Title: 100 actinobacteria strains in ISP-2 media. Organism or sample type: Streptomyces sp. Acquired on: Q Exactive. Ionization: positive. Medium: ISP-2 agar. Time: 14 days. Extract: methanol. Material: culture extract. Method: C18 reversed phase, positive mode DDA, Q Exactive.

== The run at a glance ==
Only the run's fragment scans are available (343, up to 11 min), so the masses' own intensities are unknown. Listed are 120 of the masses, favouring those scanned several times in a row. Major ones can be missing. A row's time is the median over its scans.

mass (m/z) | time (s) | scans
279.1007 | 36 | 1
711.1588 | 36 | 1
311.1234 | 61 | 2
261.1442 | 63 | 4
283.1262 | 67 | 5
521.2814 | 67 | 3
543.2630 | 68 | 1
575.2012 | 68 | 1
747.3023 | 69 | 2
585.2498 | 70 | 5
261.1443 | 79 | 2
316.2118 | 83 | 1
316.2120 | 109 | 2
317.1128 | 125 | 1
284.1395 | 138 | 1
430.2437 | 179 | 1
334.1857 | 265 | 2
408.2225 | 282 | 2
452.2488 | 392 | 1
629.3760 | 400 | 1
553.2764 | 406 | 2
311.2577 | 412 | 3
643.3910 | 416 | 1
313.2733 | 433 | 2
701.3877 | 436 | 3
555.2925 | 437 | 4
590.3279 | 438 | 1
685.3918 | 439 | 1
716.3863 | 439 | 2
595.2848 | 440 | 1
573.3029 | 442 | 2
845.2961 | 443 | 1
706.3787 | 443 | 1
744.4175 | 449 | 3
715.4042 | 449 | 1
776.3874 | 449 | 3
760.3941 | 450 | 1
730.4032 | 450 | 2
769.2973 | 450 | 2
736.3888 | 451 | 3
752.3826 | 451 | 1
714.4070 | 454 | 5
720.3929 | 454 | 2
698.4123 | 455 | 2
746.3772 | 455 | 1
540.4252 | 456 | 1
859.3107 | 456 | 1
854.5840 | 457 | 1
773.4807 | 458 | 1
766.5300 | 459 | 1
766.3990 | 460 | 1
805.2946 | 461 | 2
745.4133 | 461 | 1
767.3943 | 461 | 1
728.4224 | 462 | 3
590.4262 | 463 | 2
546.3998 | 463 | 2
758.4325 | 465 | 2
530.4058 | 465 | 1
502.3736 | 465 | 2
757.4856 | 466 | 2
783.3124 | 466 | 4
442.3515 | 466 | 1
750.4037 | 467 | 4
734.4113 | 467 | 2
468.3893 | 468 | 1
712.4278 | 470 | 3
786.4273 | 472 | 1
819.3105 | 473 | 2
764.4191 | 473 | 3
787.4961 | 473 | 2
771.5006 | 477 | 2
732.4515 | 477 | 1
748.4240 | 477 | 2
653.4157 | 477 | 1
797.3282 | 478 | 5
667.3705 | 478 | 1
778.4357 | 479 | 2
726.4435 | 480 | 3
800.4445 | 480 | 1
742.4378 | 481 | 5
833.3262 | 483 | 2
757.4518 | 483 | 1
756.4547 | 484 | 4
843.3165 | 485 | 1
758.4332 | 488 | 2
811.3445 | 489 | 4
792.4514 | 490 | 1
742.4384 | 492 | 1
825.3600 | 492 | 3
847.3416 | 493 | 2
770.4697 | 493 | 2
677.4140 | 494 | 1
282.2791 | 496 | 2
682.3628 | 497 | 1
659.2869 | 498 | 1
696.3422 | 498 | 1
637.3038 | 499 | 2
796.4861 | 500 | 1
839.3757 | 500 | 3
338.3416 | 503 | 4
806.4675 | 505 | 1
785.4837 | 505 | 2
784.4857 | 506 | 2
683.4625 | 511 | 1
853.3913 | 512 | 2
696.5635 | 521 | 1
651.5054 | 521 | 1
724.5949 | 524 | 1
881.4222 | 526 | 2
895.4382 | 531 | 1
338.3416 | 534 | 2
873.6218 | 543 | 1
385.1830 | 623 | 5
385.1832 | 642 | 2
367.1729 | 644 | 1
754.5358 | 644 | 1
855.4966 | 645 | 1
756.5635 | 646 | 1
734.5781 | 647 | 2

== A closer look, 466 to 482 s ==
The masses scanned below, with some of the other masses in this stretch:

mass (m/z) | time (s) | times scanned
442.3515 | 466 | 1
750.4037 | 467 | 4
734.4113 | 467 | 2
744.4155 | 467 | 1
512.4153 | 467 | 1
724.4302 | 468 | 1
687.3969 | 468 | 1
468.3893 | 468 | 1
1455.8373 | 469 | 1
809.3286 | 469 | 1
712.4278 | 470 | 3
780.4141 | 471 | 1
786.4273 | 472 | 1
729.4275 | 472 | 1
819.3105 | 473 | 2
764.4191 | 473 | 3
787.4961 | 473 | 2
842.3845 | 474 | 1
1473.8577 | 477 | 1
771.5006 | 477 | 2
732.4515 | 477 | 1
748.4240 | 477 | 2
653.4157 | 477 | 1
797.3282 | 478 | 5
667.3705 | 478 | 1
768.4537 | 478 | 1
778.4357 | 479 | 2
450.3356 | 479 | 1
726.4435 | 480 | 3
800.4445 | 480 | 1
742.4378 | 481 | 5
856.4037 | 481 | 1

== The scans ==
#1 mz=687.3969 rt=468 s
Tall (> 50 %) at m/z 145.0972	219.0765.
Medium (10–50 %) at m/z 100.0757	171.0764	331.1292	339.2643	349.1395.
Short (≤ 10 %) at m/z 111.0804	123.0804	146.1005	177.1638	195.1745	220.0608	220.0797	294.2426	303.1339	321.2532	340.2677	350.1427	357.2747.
Small ions: 171.0764 C7H11N2O3+, 145.0972 C6H13N2O2+. No confident formula. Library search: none.

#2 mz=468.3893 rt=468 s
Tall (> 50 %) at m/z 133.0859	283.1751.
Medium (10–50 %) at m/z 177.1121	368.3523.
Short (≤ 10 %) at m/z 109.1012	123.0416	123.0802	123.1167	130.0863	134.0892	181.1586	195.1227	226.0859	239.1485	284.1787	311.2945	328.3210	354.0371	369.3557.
Composition C24H54NO7+; not identified further. (p = 0.96). Class: Organooxygen compounds.
Assigned peaks: 368.3523 = C23H46NO2+; 283.1751 = C12H27O7+ loss of C12H27N; 239.1485 = C10H23O6+; 195.1227 = C8H19O5+

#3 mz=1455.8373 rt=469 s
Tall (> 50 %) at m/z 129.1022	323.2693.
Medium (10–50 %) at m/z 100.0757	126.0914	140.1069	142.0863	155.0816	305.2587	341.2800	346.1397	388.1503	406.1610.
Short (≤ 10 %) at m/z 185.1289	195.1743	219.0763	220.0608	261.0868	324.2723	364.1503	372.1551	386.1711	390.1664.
Best ion formula, uncertain: C76H115N10O18+. Another ion of the same compound would help confirm this. (p = 0.73).
Assigned peaks: 341.2800 = C19H37N2O3+; 323.2693 = C19H35N2O2+; 305.2587 = C19H33N2O+; 219.0763 = C11H11N2O3+; 185.1289 = C9H17N2O2+; 155.0816 = C7H11N2O2+; 142.0863 = C7H12NO2+; 140.1069 = C8H14NO+; 129.1022 = C6H13N2O+; 126.0914 = C7H12NO+; 100.0757 = C5H10NO+

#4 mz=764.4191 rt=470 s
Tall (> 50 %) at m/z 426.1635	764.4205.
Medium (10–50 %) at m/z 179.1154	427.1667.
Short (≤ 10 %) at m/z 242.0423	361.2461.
Likely formula C39H59N5O9 ([M+Na]+, ion C39H59N5NaO9+). (p = 0.83). Class: Carboxylic acids and derivatives. A better scan would help confirm this.
Assigned peaks: 764.4205 = C39H59N5NaO9+ precursor; 242.0423 = C11H9NNaO4+; 179.1154 = C8H16N2NaO+

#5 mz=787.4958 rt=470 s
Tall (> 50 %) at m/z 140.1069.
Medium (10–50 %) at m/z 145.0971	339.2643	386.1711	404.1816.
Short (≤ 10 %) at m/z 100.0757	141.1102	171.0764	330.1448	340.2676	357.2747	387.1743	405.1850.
Best ion formula, uncertain: C45H71O11+. A better scan would help confirm this. Some main peaks are unassigned, so the spectrum may be mixed.

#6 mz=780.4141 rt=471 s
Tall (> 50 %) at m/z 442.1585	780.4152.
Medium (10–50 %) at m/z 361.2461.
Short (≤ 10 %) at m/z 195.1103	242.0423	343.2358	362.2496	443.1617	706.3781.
Best ion formula, uncertain: C39H59N5NaO10+. (p = 0.79). Class: Carboxylic acids and derivatives.
Assigned peaks: 780.4152 = C39H59N5NaO10+ precursor; 242.0423 = C11H9NNaO4+; 195.1103 = C8H16N2NaO2+
Candidates for C39H59N5O10 [M+Na]+, with the chance of each: CCCCCCCCCC(OC(=O)C(CCCCN(O)C(C)=O)NC(=O)c1nc(-c2ccccc2OC)oc1C)C(C)C(=O)NC1CCCCN(O)C1=O (in silico) (13%); CCCCCCCCCC(OC(=O)C(CCCCCN(O)C(C)=O)NC(=O)c1nc(-c2ccccc2O)oc1C)C(C)C(=O)NC1CCCCN(O)C1=O (in silico) (5%); none of these (82%)

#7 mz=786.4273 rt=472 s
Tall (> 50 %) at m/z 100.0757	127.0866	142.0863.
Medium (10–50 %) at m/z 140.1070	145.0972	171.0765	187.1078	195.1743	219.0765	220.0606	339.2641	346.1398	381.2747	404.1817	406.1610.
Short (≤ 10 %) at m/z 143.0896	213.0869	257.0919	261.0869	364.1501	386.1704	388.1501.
Small ions: 171.0765 C7H11N2O3+, 145.0972 C6H13N2O2+, 142.0863 C7H12NO2+. No confident formula. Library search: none.

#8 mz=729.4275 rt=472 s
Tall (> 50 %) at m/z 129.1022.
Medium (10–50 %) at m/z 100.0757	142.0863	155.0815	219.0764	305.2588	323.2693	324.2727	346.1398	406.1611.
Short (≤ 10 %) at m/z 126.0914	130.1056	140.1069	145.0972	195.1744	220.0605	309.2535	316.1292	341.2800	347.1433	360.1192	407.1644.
Small ions: 145.0972 C6H13N2O2+, 142.0863 C7H12NO2+, 126.0914 C7H12NO+. No confident formula. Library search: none.

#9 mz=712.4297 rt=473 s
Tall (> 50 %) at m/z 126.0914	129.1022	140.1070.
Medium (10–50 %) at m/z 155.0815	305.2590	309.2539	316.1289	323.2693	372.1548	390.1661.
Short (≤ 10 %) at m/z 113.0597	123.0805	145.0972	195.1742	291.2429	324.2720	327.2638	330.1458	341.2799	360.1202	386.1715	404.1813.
Small ions: 145.0972 C6H13N2O2+, 140.1070 C8H14NO+, 126.0914 C7H12NO+. No confident formula. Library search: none.

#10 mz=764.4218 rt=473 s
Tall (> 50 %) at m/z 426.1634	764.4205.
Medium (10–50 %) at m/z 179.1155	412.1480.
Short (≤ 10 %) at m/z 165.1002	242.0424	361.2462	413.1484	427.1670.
Likely formula C39H59N5O9 ([M+Na]+, ion C39H59N5NaO9+). (p = 0.83). Class: Carboxylic acids and derivatives. A better scan would help confirm this.
Assigned peaks: 764.4205 = C39H59N5NaO9+ precursor; 179.1155 = C8H16N2NaO+; 165.1002 = C7H14N2NaO+

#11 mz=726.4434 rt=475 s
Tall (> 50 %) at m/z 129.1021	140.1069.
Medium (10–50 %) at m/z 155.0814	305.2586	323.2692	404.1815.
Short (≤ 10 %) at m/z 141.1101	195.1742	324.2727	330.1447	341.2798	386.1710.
Likely formula C39H59N5O8 ([M+H]+, ion C39H60N5O8+). A better scan would help confirm this. (p = 0.77).
Assigned peaks: 404.1815 = C20H26N3O6+; 386.1710 = C20H24N3O5+; 341.2798 = C19H37N2O3+; 323.2692 = C19H35N2O2+; 305.2586 = C19H33N2O+; 155.0814 = C7H11N2O2+; 140.1069 = C8H14NO+; 129.1021 = C6H13N2O+

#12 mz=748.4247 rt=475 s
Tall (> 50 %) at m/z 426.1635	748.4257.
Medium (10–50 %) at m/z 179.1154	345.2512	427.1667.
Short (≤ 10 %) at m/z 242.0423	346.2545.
Comes out with scan 11, and the two masses fit one molecule, C39H59N5O8, as [M+H]+ there and [M+Na]+ here. The ion is then C39H59N5NaO8+.
Assigned peaks: 748.4257 = C39H59N5NaO8+ precursor; 242.0423 = C11H9NNaO4+; 179.1154 = C8H16N2NaO+

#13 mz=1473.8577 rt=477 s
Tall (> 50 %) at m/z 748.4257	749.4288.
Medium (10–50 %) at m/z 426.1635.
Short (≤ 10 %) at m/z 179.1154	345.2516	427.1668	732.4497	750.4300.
Appears at about the same time as scan 11, and the two masses fit one molecule, C39H59N5O8, as [M+H]+ there and [2M+Na]+ here. The ion is then C78H118N10NaO16+.

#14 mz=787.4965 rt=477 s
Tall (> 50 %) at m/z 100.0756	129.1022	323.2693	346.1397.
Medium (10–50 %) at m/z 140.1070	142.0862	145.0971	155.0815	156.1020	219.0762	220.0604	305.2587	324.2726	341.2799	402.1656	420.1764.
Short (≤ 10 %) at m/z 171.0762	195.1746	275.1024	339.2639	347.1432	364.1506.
Small ions: 171.0762 C7H11N2O3+, 156.1020 C8H14NO2+, 145.0971 C6H13N2O2+. No confident formula. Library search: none.

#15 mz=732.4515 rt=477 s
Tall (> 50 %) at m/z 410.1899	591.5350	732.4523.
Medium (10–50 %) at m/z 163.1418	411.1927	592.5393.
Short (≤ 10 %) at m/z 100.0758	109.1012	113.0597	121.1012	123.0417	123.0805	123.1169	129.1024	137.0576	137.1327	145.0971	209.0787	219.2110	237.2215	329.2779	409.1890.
Small ions: 137.1327 C10H17+, 109.1012 C8H13+. No confident formula. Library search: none.

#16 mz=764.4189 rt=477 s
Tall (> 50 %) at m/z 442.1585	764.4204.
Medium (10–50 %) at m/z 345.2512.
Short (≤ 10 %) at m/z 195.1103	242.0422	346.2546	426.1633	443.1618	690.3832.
Best ion formula, uncertain: C39H59N5NaO9+. Another ion of the same compound would help confirm this. (p = 0.71).
Assigned peaks: 764.4204 = C39H59N5NaO9+ precursor; 242.0422 = C11H9NNaO4+; 195.1103 = C8H16N2NaO2+

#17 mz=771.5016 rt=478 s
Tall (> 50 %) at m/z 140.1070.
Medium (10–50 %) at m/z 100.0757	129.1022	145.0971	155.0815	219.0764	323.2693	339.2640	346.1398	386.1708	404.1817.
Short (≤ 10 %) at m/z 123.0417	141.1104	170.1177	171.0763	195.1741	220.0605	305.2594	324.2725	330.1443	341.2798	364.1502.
Small ions: 171.0763 C7H11N2O3+, 145.0971 C6H13N2O2+. No confident formula. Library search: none.

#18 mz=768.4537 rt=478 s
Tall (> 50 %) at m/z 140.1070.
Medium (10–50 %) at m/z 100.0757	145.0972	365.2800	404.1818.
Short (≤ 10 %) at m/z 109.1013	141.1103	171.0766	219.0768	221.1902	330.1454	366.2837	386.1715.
Best ion formula, uncertain: C41H62N5O9+. A better scan would help confirm this. (p = 0.74).
Assigned peaks: 404.1818 = C20H26N3O6+; 386.1715 = C20H24N3O5+; 365.2800 = C21H37N2O3+; 171.0766 = C7H11N2O3+; 145.0972 = C6H13N2O2+; 140.1070 = C8H14NO+; 100.0757 = C5H10NO+

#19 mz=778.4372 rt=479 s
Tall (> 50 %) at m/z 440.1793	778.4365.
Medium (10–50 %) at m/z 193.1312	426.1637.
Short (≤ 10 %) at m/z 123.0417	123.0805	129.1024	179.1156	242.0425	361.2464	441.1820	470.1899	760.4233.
Likely formula C40H61N5O9 ([M+Na]+, ion C40H61N5NaO9+). Another ion of the same compound would help confirm this. (p = 0.75).
Assigned peaks: 778.4365 = C40H61N5NaO9+ precursor; 193.1312 = C9H18N2NaO+

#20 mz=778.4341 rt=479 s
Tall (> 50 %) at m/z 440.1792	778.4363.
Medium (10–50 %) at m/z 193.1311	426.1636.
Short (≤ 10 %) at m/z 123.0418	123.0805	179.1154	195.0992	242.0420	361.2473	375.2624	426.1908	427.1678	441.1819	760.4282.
Best ion formula, uncertain: C40H61N5NaO9+. Another ion of the same compound would help confirm this. (p = 0.68).
Assigned peaks: 778.4363 = C40H61N5NaO9+ precursor; 193.1311 = C9H18N2NaO+; 179.1154 = C8H16N2NaO+; 123.0805 = C8H11O+

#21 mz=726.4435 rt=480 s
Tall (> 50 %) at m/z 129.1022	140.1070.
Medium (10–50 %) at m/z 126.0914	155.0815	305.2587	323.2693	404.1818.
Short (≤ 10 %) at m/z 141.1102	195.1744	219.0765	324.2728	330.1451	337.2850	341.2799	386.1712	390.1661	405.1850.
Likely formula C39H59N5O8 ([M+H]+, ion C39H60N5O8+). A better scan would help confirm this. (p = 0.79).
Assigned peaks: 404.1818 = C20H26N3O6+; 386.1712 = C20H24N3O5+; 341.2799 = C19H37N2O3+; 337.2850 = C20H37N2O2+; 323.2693 = C19H35N2O2+; 305.2587 = C19H33N2O+; 155.0815 = C7H11N2O2+; 140.1070 = C8H14NO+; 129.1022 = C6H13N2O+; 126.0914 = C7H12NO+

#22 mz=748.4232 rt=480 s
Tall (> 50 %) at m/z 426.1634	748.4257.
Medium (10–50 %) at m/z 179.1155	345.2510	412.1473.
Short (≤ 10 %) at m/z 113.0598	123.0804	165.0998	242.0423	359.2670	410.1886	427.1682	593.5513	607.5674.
Appears at about the same time as scan 11, and together they fit one molecule, C39H59N5O8, as [M+H]+ there and [M+Na]+ here. From this scan alone: Ranked ion formulas (unconfirmed): C38H63NNaO12+ 0.12. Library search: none.

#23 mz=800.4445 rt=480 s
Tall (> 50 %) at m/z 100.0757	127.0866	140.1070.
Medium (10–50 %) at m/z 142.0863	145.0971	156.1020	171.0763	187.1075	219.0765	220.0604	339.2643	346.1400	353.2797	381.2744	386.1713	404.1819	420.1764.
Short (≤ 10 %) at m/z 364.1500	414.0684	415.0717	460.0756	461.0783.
Small ions: 171.0763 C7H11N2O3+, 156.1020 C8H14NO2+, 145.0971 C6H13N2O2+, 142.0863 C7H12NO2+. No confident formula. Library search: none.

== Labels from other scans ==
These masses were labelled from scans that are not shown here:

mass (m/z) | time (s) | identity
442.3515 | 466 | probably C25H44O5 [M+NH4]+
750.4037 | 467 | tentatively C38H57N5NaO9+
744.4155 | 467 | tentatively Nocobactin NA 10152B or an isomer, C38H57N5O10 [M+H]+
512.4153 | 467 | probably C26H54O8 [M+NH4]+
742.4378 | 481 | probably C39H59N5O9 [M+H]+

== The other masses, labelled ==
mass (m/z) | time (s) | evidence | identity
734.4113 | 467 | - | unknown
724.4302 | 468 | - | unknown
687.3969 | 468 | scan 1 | unknown
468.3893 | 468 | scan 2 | C24H54NO7+
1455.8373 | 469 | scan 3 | tentatively C76H115N10O18+
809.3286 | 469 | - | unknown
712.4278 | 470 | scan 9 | unknown
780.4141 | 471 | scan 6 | tentatively C39H59N5NaO10+
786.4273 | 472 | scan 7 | unknown
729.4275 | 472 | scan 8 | unknown
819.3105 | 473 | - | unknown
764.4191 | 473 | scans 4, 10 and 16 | probably C39H59N5O9 [M+Na]+
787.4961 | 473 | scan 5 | tentatively C45H71O11+ (the spectrum may be mixed)
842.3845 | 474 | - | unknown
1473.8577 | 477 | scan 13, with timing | probably [2M+Na]+ of the molecule that gives 726.4435 (C39H59N5O8)
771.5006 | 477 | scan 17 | unknown
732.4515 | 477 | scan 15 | unknown
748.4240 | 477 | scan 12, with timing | probably [M+Na]+ of the molecule that gives 726.4435 (C39H59N5O8)
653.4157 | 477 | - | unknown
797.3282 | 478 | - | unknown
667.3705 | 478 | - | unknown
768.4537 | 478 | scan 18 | tentatively C41H62N5O9+
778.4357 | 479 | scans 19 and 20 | probably C40H61N5O9 [M+Na]+
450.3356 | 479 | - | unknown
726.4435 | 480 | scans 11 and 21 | probably C39H59N5O8 [M+H]+
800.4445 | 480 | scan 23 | unknown
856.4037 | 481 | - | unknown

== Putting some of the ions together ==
- At 480 s, 3 masses probably come from one molecule, C39H59N5O8: 726.4435 [M+H]+, 748.4240 [M+Na]+ and 1473.8577 [2M+Na]+.